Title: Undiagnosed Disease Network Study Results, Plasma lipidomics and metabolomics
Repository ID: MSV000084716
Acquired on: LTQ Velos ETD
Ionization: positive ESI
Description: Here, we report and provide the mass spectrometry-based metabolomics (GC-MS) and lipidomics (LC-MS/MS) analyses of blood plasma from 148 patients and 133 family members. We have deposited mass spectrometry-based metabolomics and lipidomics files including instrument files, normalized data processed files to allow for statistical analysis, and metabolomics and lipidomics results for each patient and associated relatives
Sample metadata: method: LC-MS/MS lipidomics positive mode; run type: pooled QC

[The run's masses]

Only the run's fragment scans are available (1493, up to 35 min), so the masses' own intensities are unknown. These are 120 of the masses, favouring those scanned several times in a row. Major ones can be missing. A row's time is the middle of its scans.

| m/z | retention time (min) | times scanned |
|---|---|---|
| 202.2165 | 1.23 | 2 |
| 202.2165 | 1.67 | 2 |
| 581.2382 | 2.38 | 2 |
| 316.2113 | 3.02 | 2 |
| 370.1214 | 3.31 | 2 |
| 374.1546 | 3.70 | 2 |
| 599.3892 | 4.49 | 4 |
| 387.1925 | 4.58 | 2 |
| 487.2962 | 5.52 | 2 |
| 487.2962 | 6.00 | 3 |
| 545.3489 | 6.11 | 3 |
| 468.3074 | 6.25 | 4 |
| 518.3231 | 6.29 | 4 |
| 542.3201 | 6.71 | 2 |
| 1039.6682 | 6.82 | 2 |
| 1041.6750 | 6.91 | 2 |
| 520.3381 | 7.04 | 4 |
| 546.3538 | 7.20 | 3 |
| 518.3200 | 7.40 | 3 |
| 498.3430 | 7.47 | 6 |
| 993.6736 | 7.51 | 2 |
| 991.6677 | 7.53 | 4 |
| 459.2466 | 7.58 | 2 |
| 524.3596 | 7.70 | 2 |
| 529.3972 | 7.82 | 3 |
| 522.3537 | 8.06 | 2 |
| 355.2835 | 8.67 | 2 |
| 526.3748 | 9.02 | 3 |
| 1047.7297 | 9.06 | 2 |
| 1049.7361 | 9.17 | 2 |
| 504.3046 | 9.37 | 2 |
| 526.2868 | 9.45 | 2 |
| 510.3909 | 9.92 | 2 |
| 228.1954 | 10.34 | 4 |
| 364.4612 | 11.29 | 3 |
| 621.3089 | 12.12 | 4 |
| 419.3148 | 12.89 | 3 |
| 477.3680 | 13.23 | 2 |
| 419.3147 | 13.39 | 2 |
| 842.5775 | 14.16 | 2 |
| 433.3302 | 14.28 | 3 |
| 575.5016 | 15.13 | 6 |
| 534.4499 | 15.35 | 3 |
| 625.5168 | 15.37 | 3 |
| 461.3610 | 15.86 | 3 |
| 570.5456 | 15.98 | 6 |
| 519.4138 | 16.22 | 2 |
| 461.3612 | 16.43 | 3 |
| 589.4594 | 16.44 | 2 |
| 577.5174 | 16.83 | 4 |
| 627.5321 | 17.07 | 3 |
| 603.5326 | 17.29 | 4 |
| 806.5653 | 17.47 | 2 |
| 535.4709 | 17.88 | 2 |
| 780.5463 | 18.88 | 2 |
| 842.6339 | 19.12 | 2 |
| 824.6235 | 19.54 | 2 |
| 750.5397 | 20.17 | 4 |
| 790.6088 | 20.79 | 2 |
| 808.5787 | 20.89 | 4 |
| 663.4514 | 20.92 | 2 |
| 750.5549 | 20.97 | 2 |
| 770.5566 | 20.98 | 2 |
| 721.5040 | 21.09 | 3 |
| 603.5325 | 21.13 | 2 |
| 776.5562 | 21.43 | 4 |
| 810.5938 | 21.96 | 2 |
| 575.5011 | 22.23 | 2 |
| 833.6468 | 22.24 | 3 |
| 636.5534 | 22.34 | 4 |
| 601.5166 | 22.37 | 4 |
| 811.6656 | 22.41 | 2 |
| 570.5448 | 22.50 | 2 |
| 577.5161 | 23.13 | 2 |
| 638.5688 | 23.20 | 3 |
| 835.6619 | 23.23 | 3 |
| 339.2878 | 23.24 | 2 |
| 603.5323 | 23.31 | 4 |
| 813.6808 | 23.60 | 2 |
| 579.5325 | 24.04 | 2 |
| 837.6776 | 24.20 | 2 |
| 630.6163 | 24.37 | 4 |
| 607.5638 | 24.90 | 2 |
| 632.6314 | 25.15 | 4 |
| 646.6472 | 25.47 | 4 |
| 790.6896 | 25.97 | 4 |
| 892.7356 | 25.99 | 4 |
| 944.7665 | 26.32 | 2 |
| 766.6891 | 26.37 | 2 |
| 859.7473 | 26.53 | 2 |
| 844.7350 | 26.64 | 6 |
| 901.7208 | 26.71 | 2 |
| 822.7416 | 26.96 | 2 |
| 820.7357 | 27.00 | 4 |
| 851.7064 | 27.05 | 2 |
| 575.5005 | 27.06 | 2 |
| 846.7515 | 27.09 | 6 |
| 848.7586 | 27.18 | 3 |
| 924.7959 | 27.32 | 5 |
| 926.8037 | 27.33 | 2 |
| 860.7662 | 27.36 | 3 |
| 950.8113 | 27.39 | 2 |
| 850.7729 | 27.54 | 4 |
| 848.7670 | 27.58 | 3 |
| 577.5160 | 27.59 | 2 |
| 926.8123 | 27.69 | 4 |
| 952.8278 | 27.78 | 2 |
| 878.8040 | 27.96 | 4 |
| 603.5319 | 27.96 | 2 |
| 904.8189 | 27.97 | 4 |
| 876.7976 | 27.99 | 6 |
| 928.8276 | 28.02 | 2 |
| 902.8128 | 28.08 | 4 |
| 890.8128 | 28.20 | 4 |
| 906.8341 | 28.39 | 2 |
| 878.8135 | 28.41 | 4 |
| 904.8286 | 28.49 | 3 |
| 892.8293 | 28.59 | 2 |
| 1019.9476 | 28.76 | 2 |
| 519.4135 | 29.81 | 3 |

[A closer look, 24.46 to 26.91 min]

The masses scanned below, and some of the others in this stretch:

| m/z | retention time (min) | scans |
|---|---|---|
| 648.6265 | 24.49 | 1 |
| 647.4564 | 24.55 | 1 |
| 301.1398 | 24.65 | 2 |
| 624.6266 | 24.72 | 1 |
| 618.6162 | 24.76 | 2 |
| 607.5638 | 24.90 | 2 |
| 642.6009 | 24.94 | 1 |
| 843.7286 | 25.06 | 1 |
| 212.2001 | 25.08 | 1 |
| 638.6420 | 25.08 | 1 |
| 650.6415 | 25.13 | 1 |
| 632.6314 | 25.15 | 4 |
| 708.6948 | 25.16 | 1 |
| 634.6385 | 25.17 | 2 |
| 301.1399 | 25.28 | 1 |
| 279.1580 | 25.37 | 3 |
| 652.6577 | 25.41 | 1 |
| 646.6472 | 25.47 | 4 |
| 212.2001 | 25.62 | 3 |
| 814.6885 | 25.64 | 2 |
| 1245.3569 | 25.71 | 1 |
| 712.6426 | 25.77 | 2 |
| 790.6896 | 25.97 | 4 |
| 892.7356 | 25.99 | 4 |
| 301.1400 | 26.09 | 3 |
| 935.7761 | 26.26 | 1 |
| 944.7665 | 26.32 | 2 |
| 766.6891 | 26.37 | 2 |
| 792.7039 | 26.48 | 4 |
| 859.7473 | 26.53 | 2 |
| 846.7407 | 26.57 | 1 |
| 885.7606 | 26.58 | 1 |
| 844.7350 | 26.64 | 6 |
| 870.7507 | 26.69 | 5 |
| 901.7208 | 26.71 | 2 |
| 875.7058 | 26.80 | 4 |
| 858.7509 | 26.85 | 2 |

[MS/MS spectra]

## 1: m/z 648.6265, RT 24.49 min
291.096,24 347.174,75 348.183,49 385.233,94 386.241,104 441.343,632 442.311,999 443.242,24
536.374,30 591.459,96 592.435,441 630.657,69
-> Composition C42H82NO3+; not identified further. This scan alone may not settle the call.

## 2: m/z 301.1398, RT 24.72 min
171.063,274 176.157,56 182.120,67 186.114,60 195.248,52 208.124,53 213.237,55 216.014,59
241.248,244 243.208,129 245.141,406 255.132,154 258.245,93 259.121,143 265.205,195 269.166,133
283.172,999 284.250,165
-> Ion formula probably C16H22NaO4+. This scan alone may not settle the call. Much of the strong signal is not assigned to this ion.

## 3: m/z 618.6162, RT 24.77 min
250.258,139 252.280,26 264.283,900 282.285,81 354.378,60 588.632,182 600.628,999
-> Composition C41H80NO2+; not identified further. This scan alone may not settle the call. Much of the strong signal is not assigned to this ion.

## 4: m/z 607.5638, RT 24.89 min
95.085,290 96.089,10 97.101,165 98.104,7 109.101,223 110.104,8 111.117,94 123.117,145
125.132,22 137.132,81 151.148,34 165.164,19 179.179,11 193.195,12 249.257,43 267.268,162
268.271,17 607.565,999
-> Composition C39H75O4+; not identified further.

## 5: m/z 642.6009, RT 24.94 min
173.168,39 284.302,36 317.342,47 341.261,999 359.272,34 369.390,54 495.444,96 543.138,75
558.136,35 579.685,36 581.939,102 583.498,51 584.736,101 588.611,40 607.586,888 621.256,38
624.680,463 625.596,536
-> Ion formula probably C39H80NO5+.

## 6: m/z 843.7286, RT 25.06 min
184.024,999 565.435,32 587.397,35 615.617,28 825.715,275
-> Composition C49H100N2O6P+; not identified further. This scan alone may not settle the call.

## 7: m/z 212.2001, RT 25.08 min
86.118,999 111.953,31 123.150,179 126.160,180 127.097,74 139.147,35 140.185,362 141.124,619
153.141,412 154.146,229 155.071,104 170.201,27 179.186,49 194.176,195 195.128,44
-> Ion formula probably C13H26NO+. Much of the strong signal is not assigned to this ion.

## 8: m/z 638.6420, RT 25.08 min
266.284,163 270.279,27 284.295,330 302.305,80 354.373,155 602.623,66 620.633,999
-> Probably Cer 41:0;O2, C41H83NO3, as [M+H]+.

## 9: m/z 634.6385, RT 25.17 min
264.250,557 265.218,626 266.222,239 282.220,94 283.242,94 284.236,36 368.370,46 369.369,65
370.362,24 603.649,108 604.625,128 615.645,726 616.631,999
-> Ion formula probably C42H82NO2+. The selected precursor is its M+2 isotope peak.

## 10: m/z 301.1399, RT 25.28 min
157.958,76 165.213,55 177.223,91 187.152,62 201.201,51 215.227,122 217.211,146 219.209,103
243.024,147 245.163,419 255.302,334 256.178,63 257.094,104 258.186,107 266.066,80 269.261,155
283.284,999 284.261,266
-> Ion formula probably C16H22NaO4+. This scan alone may not settle the call. Much of the strong signal is not assigned to this ion.

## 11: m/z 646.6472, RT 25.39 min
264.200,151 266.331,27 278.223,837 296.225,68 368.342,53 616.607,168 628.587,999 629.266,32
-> Composition C43H84NO2+; not identified further. This scan alone may not settle the call. Much of the strong signal is not assigned to this ion.

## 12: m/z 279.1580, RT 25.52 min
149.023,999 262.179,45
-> Likely formula C16H22O4 ([M+H]+, ion C16H23O4+). Class: Benzene and substituted derivatives.

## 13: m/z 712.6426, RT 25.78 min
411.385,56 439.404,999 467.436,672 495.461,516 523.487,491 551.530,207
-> Composition C43H86NO6+; not identified further.

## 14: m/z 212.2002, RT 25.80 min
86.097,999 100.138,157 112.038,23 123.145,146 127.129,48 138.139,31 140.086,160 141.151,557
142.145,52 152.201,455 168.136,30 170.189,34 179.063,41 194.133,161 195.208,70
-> Ion formula probably C13H26NO+.

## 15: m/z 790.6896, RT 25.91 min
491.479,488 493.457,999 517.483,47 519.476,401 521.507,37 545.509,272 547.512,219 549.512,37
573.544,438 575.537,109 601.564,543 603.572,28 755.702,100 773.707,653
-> Fragments: 573.544 C35H73O5+, 491.479 C33H63O2+. Ion formula probably C49H92NO6+.

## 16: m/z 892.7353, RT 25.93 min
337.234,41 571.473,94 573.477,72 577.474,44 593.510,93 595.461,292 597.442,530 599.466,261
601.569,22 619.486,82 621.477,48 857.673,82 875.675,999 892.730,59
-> Assigned product ions: 599.466 C38H63O5+, 571.473 C37H63O4+. Ion formula probably C57H98NO6+.

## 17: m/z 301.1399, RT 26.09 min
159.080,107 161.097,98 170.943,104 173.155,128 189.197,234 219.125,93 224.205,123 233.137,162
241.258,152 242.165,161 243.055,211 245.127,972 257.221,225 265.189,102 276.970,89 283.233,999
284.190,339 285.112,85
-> Ion formula probably C16H22NaO4+. This scan alone may not settle the call. Much of the strong signal is not assigned to this ion.

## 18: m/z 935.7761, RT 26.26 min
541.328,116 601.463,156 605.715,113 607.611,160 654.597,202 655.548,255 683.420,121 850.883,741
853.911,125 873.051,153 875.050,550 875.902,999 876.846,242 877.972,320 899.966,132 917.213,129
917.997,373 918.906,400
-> Ion formula probably C59H103N2O6+. This ion alone may not settle the call.

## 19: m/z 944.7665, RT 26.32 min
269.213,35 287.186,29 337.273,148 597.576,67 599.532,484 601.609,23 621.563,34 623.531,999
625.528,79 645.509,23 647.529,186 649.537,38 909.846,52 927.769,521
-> Ion formula probably C61H102NO6+.

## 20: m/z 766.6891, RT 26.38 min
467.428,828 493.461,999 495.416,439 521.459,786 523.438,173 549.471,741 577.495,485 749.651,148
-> Composition C47H92NO6+; not identified further. This scan alone may not settle the call.

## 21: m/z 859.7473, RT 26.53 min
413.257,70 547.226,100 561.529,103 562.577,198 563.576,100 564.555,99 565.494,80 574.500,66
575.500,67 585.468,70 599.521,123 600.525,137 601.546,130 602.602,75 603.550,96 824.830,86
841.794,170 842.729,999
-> Ion formula probably C53H99N2O6+. This ion alone may not settle the call.

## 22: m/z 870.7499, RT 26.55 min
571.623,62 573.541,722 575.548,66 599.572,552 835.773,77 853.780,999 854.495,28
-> Ion formula probably C55H100NO6+. This scan alone may not settle the call.

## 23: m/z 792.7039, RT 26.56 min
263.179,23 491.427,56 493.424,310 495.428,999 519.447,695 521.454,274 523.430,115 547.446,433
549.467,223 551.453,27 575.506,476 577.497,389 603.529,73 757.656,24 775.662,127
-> Composition C49H94NO6+; not identified further. Class: Glycerolipids.

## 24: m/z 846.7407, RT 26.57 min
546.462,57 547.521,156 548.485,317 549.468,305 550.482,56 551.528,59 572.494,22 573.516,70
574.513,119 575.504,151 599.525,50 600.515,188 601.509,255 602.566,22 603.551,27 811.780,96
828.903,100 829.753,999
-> Ion formula probably C53H98NO6+. The selected precursor is its M+2 isotope peak.

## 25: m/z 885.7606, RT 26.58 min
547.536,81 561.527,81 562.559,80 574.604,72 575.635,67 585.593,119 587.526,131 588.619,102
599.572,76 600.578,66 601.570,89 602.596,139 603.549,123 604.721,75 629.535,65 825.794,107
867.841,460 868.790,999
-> Ion formula probably C55H101N2O6+. This ion alone may not settle the call.

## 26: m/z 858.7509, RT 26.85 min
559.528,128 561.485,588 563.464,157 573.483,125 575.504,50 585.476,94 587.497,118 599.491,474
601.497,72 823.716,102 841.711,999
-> Composition C54H100NO6+; not identified further.

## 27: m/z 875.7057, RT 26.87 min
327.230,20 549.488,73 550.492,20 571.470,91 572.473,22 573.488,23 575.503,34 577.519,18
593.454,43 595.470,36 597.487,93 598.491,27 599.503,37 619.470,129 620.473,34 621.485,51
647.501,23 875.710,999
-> Likely formula C55H96O6 ([M+Na]+, ion C55H96NaO6+).

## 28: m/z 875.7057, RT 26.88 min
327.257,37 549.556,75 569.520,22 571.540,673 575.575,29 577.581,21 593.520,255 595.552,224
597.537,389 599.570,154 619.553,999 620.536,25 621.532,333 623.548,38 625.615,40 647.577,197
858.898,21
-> Composition C55H96NaO6+; not identified further. This scan alone may not settle the call.

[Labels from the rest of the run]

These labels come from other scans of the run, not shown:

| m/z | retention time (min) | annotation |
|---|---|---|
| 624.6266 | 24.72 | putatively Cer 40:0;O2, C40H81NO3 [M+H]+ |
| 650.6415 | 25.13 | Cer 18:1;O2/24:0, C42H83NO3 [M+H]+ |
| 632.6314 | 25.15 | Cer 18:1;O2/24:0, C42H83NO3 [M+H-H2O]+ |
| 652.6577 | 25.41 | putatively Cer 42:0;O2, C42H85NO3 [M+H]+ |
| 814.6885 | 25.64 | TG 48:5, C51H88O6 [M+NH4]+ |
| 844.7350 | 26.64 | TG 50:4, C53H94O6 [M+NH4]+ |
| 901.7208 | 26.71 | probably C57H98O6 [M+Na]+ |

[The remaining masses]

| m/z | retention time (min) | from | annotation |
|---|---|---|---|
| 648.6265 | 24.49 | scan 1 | probably C42H82NO3+ |
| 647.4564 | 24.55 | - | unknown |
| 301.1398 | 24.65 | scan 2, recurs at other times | tentatively C16H22NaO4+ (the spectrum may be mixed) (perhaps background, or a peak's tail) |
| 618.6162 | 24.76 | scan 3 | probably C41H80NO2+ (the spectrum may be mixed) |
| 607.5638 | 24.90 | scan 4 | C39H75O4+ |
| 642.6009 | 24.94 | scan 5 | tentatively C39H80NO5+ |
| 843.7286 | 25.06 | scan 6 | probably C49H100N2O6P+ |
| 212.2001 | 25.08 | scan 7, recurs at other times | tentatively C13H26NO+ (the spectrum may be mixed) (perhaps background, or a peak's tail) |
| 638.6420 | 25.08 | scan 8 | likely Cer 41:0;O2, C41H83NO3 [M+H]+ |
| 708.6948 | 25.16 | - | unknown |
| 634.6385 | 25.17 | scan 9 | perhaps an isotope peak of C42H82NO2+ |
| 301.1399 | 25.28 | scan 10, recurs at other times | tentatively C16H22NaO4+ (the spectrum may be mixed) (perhaps background, or a peak's tail) |
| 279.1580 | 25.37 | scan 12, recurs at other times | probably C16H22O4 [M+H]+ (perhaps background, or a peak's tail) |
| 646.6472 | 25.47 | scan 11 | probably C43H84NO2+ (the spectrum may be mixed) |
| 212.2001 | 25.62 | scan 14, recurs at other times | tentatively C13H26NO+ (perhaps background, or a peak's tail) |
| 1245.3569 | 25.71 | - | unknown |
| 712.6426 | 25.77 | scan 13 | probably C43H86NO6+ |
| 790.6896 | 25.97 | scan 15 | tentatively C49H92NO6+ |
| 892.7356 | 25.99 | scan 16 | tentatively C57H98NO6+ |
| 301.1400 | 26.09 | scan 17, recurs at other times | tentatively C16H22NaO4+ (the spectrum may be mixed) (perhaps background, or a peak's tail) |
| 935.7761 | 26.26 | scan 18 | tentatively C59H103N2O6+ |
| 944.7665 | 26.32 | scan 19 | tentatively C61H102NO6+ |
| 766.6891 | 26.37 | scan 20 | probably C47H92NO6+ |
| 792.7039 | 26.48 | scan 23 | C49H94NO6+ |
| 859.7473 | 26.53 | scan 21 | tentatively C53H99N2O6+ |
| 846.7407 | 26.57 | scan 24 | perhaps an isotope peak of C53H98NO6+ |
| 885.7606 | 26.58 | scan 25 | tentatively C55H101N2O6+ |
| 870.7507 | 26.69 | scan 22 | tentatively C55H100NO6+ |
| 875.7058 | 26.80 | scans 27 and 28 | probably C55H96O6 [M+Na]+ |
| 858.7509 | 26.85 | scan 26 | C54H100NO6+ |